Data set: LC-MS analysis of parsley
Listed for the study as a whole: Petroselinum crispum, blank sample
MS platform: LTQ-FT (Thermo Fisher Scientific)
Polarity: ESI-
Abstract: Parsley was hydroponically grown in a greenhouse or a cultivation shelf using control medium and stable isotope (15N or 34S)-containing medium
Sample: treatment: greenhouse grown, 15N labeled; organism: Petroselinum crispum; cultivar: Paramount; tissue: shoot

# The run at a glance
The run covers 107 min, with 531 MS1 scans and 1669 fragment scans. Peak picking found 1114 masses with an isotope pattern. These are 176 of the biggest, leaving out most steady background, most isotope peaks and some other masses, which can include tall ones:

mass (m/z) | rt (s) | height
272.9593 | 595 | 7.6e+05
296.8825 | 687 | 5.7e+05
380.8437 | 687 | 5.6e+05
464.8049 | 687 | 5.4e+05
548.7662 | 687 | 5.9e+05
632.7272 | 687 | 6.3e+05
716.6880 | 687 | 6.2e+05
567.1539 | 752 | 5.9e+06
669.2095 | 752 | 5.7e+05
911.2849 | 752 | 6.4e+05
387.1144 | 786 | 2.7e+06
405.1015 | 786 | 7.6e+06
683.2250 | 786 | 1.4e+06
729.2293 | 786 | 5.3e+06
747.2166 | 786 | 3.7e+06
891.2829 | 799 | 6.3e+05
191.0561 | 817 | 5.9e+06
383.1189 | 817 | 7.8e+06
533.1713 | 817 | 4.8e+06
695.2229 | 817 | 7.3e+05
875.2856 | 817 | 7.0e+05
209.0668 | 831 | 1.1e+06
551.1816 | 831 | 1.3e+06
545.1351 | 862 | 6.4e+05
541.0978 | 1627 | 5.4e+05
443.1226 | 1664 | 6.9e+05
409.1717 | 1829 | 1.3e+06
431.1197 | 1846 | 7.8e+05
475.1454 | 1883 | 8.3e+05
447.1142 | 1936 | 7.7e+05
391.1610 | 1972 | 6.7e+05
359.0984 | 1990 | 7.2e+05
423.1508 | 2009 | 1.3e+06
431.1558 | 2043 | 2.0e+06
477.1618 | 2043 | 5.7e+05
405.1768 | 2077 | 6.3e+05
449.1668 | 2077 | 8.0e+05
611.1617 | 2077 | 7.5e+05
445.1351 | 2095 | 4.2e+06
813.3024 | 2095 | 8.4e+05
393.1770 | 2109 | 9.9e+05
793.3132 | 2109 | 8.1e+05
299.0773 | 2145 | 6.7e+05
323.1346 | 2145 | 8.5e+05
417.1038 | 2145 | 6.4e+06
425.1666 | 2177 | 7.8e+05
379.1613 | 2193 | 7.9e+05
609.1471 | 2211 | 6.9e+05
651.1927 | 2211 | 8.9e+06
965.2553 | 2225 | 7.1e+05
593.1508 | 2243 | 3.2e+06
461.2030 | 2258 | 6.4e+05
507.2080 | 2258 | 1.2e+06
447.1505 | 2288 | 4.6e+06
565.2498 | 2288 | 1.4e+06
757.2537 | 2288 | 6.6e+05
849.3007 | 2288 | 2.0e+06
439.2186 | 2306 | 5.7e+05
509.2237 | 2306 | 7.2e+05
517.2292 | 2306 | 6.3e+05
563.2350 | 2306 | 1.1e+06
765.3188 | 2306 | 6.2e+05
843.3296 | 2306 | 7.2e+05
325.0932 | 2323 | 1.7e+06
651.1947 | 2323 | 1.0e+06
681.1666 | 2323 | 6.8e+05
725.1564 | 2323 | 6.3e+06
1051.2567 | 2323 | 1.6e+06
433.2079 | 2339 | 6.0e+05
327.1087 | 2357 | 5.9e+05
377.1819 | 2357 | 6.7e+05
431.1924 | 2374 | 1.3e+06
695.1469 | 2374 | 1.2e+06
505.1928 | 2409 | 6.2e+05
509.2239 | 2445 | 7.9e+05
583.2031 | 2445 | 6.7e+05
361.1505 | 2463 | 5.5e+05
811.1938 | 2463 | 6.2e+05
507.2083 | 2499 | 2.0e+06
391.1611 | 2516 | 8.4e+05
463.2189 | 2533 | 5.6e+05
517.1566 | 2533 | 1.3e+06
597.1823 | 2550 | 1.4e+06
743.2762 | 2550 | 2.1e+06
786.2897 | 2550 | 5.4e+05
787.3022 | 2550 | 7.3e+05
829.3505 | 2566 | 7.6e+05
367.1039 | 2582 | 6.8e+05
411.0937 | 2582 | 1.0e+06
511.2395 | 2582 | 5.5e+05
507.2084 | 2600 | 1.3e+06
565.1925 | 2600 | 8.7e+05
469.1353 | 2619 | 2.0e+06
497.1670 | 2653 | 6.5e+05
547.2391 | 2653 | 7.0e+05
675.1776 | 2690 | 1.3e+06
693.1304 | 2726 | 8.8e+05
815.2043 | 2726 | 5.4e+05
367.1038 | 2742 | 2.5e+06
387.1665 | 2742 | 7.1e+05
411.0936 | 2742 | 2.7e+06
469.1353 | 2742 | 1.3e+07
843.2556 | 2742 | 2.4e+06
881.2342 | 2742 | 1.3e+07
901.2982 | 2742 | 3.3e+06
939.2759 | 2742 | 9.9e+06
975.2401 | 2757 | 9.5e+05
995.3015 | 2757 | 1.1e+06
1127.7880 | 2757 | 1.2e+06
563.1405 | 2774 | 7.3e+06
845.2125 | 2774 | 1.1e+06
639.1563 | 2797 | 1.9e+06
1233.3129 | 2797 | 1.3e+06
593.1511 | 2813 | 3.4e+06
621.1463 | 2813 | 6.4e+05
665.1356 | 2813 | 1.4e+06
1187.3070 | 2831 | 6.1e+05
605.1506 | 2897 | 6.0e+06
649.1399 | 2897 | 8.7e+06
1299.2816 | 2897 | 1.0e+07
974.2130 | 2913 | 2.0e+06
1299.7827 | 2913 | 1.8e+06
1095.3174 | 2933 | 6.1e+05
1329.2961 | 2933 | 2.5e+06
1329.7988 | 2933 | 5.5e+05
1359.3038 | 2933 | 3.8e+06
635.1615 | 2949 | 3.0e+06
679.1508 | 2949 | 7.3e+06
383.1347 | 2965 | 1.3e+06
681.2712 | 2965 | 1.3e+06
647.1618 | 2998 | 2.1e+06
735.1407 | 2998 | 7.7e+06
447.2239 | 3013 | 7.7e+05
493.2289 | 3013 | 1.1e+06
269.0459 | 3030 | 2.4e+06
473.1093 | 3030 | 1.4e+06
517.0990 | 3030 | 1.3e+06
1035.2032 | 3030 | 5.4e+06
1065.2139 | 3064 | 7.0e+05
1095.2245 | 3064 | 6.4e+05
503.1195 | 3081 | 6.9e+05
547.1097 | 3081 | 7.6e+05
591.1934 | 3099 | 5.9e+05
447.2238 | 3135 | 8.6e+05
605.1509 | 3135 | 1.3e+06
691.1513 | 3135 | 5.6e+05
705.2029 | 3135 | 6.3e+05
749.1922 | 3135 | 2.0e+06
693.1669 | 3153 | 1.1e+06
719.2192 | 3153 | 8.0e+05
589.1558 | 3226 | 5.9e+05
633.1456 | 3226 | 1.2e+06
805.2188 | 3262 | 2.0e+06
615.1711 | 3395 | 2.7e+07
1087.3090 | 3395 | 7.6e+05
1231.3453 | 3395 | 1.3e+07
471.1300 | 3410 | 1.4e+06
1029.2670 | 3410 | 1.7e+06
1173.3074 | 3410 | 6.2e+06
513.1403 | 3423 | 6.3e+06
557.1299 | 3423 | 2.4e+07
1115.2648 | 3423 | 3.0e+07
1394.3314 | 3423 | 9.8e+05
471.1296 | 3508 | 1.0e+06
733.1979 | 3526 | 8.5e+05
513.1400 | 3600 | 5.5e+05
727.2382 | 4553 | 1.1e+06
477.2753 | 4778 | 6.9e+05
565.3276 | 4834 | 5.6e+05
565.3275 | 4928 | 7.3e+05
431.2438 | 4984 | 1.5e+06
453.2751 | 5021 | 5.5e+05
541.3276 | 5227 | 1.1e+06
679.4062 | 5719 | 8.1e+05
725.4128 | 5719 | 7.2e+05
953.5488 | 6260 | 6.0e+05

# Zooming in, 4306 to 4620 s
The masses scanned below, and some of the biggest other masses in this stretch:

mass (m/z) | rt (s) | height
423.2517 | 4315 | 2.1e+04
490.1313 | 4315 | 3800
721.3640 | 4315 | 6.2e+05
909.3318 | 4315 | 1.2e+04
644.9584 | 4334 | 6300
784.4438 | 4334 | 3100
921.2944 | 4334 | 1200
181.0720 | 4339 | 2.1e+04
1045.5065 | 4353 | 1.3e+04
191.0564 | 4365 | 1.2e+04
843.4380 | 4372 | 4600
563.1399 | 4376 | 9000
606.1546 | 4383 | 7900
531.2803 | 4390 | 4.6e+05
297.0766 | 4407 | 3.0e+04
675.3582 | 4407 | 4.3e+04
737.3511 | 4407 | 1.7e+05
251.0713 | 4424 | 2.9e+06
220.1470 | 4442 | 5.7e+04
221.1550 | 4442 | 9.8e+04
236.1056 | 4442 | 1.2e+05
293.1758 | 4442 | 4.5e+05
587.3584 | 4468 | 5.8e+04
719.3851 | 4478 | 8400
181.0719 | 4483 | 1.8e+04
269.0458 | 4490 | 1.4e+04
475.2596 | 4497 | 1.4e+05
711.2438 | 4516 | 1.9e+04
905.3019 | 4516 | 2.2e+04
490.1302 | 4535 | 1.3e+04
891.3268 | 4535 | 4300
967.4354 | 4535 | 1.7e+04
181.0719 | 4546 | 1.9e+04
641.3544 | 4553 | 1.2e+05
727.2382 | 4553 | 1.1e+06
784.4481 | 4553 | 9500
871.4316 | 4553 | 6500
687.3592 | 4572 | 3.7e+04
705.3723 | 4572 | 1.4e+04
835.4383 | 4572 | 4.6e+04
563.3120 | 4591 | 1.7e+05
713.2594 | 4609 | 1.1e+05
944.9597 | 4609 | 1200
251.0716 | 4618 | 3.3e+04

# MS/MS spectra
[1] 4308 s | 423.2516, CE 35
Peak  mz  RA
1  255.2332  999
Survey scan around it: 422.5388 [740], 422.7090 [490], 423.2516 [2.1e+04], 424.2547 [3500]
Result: Best ion formula, uncertain: C20H40O7P-. (p = 0.52).
Structure candidates for C20H41O7P [M-H]-, most likely first:
CCCCCCCCCCCCCCCC(=O)OCC(O)COP(=O)(O)OC (0.39)
none of these (0.61)
Peaks:
255.2332 C16H31O2- loss of C4H9O5P

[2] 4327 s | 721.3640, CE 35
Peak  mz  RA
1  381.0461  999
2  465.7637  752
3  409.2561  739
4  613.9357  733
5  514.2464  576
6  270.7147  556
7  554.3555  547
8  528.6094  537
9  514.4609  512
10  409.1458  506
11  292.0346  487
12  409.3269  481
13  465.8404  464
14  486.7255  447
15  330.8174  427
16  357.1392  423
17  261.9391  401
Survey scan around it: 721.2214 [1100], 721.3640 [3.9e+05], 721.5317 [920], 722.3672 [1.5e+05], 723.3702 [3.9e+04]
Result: Best ion formula, uncertain: C34H57O16-. This scan alone may not settle the call. Some main peaks are unassigned, so the spectrum may be mixed.

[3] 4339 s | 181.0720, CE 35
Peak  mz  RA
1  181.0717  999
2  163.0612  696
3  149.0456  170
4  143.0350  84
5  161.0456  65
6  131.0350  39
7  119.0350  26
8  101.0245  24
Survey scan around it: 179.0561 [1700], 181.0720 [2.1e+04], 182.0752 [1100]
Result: Likely Mannitol, OCC(O)C(O)C(O)C(O)CO or a close isomer (C6H14O6, [M-H]-). (p = 0.89).
Peaks:
181.0717 C6H13O6- precursor
163.0612 C6H11O5- loss of H2O
149.0456 C5H9O5- loss of CH4O
131.0350 C5H7O4-

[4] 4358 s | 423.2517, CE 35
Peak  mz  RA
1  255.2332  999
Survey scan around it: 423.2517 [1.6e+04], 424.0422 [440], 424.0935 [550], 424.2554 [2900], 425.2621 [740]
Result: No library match. Candidate ion formulas, none certain: C20H40O7P-, score 0.87. The first would be C20H41O7P as [M-H]-.

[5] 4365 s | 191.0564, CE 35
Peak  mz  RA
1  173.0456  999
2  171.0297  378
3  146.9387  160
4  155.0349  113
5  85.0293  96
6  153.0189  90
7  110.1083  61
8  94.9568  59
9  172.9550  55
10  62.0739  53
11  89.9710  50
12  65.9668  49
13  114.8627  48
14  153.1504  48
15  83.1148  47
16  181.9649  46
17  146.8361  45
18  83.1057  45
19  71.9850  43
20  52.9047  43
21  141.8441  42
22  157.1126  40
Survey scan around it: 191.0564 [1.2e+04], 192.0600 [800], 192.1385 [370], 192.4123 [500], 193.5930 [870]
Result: Tentatively Quinic acid, O=C(O)C1(O)CC(O)C(O)C(O)C1 (C7H12O6, [M-H]-). (p = 0.56).
Structure candidates for C7H12O6 [M-H]-, most likely first:
Quinic acid, O=C(O)C1(O)CC(O)C(O)C(O)C1 (0.56)
2-epi-5-epi-valiolone, O=C1CC(O)(CO)C(O)C(O)C1O (0.06)
none of these (0.38)
Peaks:
173.0456 C7H9O5- loss of H2O
155.0349 C7H7O4- loss of 2 H2O
85.0293 C4H5O2- loss of C3H6O4

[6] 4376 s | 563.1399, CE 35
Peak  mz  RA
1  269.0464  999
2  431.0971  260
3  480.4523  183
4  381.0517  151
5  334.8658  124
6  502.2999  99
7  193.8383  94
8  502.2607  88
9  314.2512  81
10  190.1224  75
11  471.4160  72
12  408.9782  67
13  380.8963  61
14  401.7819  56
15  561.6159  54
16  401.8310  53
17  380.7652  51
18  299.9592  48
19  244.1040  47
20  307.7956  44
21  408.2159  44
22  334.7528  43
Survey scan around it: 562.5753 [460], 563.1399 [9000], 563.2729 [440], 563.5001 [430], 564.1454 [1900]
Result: Best ion formula, uncertain: C26H27O14-. (p = 0.85).
Structure candidates for C26H28O14 [M-H]-, most likely first:
Apiin, O=c1cc(-c2ccc(O)cc2)oc2cc(OC3OC(CO)C(O)C(O)C3OC3OCC(O)(CO)C3O)cc(O)c12 (0.08)
O=c1cc(-c2ccc(O)cc2)oc2cc(OC3OC(CO)C(OC4OCC(O)(CO)C4O)C(O)C3O)cc(O)c12 (0.05)
O=c1cc(OC2OC(CO)C(O)C(O)C2OC2OCC(O)(CO)C2O)cc2oc(-c3ccc(O)cc3)cc(O)c1-2 (0.04)
O=c1cc(-c2ccc(OC3OC(CO)C(OC4OC(CO)C(O)C4O)C(O)C3O)cc2)oc2cc(O)cc(O)c12 (0.04)
lucidin 3-O-beta-primveroside, O=C1c2ccccc2C(=O)c2c1cc(OC1OC(COC3OCC(O)C(O)C3O)C(O)C(O)C1O)c(CO)c2O (0.03)
none of these (0.76)
Peaks:
431.0971 C21H19O10- loss of C5H8O4
269.0464 C15H9O5-

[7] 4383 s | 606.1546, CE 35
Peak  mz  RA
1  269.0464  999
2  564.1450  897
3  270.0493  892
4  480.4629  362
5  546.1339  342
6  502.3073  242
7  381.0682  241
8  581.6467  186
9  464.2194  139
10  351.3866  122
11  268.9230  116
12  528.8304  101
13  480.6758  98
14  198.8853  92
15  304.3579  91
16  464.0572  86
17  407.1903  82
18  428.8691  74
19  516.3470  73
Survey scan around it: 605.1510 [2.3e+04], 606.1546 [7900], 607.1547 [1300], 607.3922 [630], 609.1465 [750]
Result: The ion is C28H29O15-. What was isolated is the M+1 isotope of that ion.

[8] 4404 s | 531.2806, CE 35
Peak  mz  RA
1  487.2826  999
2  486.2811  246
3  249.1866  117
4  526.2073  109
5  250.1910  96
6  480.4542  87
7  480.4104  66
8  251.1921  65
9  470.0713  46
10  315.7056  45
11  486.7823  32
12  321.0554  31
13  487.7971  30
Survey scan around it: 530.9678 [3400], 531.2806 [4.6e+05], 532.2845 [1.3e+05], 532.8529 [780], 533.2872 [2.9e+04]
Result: Best ion formula, uncertain: C26H43O11-. Some main peaks are unassigned, so the spectrum may be mixed.

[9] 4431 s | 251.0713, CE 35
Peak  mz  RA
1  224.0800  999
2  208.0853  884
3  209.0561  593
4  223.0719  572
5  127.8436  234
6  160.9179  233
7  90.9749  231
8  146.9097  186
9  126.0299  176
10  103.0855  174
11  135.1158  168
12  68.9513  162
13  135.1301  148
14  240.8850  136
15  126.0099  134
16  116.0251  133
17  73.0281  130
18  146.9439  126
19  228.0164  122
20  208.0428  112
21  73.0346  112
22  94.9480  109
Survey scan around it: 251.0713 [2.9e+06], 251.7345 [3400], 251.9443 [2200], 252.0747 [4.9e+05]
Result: Best ion formula, uncertain: C16H11O3-. Some main peaks are unassigned, so the spectrum may be mixed.

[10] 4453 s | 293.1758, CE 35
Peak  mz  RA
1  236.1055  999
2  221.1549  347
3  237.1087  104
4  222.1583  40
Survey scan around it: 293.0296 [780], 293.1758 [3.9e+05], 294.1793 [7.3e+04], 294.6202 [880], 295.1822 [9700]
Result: Ion C17H25O4-, likely [M-H]- of C17H26O4; structure open. (p = 0.97).
Peaks:
236.1055 C13H16O4-•
221.1549 C14H21O2- loss of C3H4O2

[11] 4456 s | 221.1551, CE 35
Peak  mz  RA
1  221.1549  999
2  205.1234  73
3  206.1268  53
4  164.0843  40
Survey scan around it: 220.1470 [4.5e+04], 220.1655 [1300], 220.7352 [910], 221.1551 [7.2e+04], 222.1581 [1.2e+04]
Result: Elutes with scan 10, which has this ion among its fragments, so it may be a piece formed before the scan. Going by this scan only: Ion C14H21O2-, likely [M-H]- of C14H22O2; structure open. (p = 0.99). Class: Benzene and substituted derivatives.
Structure candidates for C14H22O2 [M-H]-, most likely first:
2,5-Di-tert-butylhydroquinone, CC(C)(C)c1cc(O)c(C(C)(C)C)cc1O (0.33)
2,6-Di-tert-butylhydroquinone, CC(C)(C)c1cc(O)cc(C(C)(C)C)c1O (0.21)
3,5-ditert-butylbenzene-1,2-diol, CC(C)(C)c1cc(O)c(O)c(C(C)(C)C)c1 (0.05)
none of these (0.41)
Peaks:
221.1549 C14H21O2- precursor
205.1234 C13H17O2- loss of CH4
164.0843 C10H12O2-•

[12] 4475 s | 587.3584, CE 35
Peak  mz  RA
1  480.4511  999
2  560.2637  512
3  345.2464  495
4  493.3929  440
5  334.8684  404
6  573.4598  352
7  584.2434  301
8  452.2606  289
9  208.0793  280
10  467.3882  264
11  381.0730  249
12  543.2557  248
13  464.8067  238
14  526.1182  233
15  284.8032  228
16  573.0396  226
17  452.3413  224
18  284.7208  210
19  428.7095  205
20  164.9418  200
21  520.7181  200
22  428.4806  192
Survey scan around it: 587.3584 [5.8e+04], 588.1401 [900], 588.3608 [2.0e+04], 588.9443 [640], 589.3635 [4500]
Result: Best ion formula, uncertain: C34H51O8-. Some main peaks are unassigned, so the spectrum may be mixed.

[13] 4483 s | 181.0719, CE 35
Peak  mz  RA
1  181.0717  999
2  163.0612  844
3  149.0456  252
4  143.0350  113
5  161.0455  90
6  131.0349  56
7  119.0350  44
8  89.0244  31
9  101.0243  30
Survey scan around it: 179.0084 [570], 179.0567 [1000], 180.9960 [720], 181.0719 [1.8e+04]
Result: Likely Mannitol, OCC(O)C(O)C(O)C(O)CO or a close isomer (C6H14O6, [M-H]-). (p = 0.89).
Peaks:
181.0717 C6H13O6- precursor
163.0612 C6H11O5- loss of H2O
149.0456 C5H9O5- loss of CH4O
131.0349 C5H7O4-
119.0350 C4H7O4- loss of C2H6O2

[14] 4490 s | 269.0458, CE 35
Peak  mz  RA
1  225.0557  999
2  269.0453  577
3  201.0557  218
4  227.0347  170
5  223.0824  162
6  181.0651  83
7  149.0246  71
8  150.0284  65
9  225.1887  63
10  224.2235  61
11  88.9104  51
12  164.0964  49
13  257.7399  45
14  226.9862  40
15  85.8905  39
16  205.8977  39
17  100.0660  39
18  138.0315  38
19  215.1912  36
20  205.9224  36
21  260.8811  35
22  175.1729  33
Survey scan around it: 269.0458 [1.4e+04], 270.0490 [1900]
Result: Ion C15H9O5-, likely [M-H]- of C15H10O5; structure open. (p = 0.89).
Structure candidates for C15H10O5 [M-H]-, most likely first:
2'-Hydroxydaidzein, O=c1c(-c2ccc(O)cc2O)coc2cc(O)ccc12 (0.23)
3,5,7-trihydroxy-2-(4-hydroxyphenyl)inden-1-one, O=C1C(c2ccc(O)cc2)=C(O)c2cc(O)cc(O)c21 (0.07)
Apigenin, O=c1cc(-c2ccc(O)cc2)oc2cc(O)cc(O)c12 (0.07)
none of these (0.63)
Peaks:
269.0453 C15H9O5- precursor
227.0347 C13H7O4- loss of C2H2O
225.0557 C14H9O3- loss of CO2
181.0651 C13H9O- loss of C2O4
149.0246 C8H5O3- loss of C7H4O2

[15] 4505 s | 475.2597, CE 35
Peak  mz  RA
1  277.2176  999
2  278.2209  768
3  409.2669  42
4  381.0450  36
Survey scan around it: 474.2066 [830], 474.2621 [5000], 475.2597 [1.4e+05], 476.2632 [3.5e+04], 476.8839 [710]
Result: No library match. Candidate ion formulas, none certain: C29H35N2O4-, score 0.62. The first would be C29H36N2O4 as [M-H]-.

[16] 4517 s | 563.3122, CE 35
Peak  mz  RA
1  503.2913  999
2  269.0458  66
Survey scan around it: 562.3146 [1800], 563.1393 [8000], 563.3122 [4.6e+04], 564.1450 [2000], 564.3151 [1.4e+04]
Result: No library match. Candidate ion formulas, none certain: C33H43N2O6-, score 0.51. The first would be C33H44N2O6 as [M-H]-. If C33H43N2O6-: fragments: 503.2913 C31H39N2O4-, 269.0458 C15H9O5-. Precursor loses C2H4O2 to 503.2913.

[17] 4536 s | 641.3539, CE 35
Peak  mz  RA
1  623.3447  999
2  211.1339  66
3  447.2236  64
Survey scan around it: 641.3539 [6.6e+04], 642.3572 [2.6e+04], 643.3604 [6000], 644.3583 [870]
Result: Best ion formula, uncertain: C33H53O12-. (p = 0.66).
Peaks:
623.3447 C33H51O11- loss of H2O
447.2236 C21H35O10- loss of C12H18O2
211.1339 C12H19O3-

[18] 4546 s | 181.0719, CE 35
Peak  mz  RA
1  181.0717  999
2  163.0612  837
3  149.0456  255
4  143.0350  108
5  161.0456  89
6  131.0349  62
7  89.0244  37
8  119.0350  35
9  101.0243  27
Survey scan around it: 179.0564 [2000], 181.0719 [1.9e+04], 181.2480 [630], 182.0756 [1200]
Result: Likely Mannitol, OCC(O)C(O)C(O)C(O)CO or a close isomer (C6H14O6, [M-H]-). (p = 0.89).
Peaks:
181.0717 C6H13O6- precursor
163.0612 C6H11O5- loss of H2O
149.0456 C5H9O5- loss of CH4O
131.0349 C5H7O4-
119.0350 C4H7O4- loss of C2H6O2
89.0244 C3H5O3- loss of C3H8O3

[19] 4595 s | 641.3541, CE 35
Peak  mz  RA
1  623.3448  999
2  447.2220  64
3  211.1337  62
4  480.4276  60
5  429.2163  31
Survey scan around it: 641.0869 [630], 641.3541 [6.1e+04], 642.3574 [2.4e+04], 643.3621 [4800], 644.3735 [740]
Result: Best ion formula, uncertain: C33H53O12-. (p = 0.66).
Peaks:
623.3448 C33H51O11- loss of H2O
447.2220 C21H35O10- loss of C12H18O2
211.1337 C12H19O3-

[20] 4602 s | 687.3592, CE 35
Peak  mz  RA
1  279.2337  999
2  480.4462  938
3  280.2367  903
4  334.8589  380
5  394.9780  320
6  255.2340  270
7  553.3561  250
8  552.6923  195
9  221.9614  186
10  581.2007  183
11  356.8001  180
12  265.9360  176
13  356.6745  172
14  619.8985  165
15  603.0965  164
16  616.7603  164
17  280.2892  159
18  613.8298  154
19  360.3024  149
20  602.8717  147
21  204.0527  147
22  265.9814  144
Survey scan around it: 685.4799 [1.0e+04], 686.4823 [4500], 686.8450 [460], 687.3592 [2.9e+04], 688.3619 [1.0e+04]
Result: Best ion formula, uncertain: C34H55O14-. Some main peaks are unassigned, so the spectrum may be mixed.

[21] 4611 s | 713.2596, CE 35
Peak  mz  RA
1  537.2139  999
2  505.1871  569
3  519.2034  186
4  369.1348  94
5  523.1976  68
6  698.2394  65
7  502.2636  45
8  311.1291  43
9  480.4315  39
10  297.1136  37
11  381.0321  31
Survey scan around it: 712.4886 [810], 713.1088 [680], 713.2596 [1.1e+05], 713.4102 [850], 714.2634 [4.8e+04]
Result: Ion C40H41O12-, likely [M-H]- of C40H42O12; structure open. (p = 0.91).
Structure candidates for C40H42O12 [M-H]-, most likely first:
COc1cc(C=CC(=O)OCC(Cc2ccc(O)c(OC)c2)C(COC(=O)C=Cc2ccc(O)c(OC)c2)Cc2ccc(O)c(OC)c2)ccc1O (0.47)
COc1ccc(C=CC(=O)OCC(Cc2ccc(O)c(OC)c2)C(COC(=O)C=Cc2ccc(O)c(OC)c2)Cc2ccc(O)c(OC)c2)cc1O (0.04)
none of these (0.49)
Peaks:
537.2139 C30H33O9- loss of C10H8O3
523.1976 C29H31O9- loss of C11H10O3
519.2034 C30H31O8- loss of C10H10O4
505.1871 C29H29O8-
369.1348 C21H21O6-
311.1291 C19H19O4-

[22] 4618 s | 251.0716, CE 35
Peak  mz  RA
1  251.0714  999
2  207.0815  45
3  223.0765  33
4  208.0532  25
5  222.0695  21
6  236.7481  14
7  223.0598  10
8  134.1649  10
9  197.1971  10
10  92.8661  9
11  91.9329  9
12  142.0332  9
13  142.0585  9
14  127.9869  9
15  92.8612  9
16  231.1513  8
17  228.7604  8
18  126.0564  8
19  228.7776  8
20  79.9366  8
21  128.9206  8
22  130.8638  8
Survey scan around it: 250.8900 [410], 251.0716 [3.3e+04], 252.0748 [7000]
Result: Ion C16H11O3-, likely [M-H]- of C16H12O3; structure open.

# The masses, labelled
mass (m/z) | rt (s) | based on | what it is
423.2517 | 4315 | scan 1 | tentatively C20H40O7P-
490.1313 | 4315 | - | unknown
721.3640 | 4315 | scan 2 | tentatively C34H57O16- (the spectrum may be mixed)
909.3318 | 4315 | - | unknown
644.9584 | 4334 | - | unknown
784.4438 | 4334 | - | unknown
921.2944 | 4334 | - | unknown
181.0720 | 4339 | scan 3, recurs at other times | likely Mannitol or an isomer, C6H14O6 [M-H]- (perhaps background, or a peak's tail)
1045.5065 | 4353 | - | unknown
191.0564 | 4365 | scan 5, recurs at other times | tentatively Quinic acid, C7H12O6 [M-H]- (perhaps background, or a peak's tail)
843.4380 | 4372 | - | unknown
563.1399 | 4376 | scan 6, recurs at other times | tentatively C26H27O14- (perhaps background, or a peak's tail)
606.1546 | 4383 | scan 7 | perhaps an isotope peak of C28H29O15-
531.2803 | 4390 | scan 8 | tentatively C26H43O11- (the spectrum may be mixed)
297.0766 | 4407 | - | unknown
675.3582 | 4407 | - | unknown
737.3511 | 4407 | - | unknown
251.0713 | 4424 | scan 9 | tentatively C16H11O3- (the spectrum may be mixed)
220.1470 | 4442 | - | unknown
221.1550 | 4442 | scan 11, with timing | C14H21O2-, probably an in-source fragment of the molecule that gives 293.1758 (C17H26O4)
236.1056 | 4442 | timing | probably an in-source fragment of the molecule that gives 293.1758 (C17H26O4)
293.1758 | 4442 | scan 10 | probably C17H26O4 [M-H]-
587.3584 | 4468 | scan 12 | tentatively C34H51O8- (the spectrum may be mixed)
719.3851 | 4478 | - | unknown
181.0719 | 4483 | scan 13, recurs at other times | likely Mannitol or an isomer, C6H14O6 [M-H]- (perhaps background, or a peak's tail)
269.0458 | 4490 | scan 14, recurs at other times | probably C15H10O5 [M-H]- (perhaps background, or a peak's tail)
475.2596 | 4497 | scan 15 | unknown
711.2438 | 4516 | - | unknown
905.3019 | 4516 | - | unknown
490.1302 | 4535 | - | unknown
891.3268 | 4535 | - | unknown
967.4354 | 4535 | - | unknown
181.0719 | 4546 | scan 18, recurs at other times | likely Mannitol or an isomer, C6H14O6 [M-H]- (perhaps background, or a peak's tail)
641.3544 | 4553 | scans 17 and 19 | tentatively C33H53O12-
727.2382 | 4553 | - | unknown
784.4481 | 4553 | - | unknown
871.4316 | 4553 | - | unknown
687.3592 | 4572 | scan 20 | tentatively C34H55O14- (the spectrum may be mixed)
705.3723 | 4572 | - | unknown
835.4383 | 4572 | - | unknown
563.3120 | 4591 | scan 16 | unknown
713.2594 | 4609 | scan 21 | probably C40H42O12 [M-H]-
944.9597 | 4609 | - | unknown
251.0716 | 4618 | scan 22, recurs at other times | probably C16H12O3 [M-H]- (perhaps background, or a peak's tail)

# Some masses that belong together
- At 4442 s, 3 masses probably come from one molecule, C17H26O4: 293.1758 [M-H]-, 221.1550 fragment and 236.1056 fragment.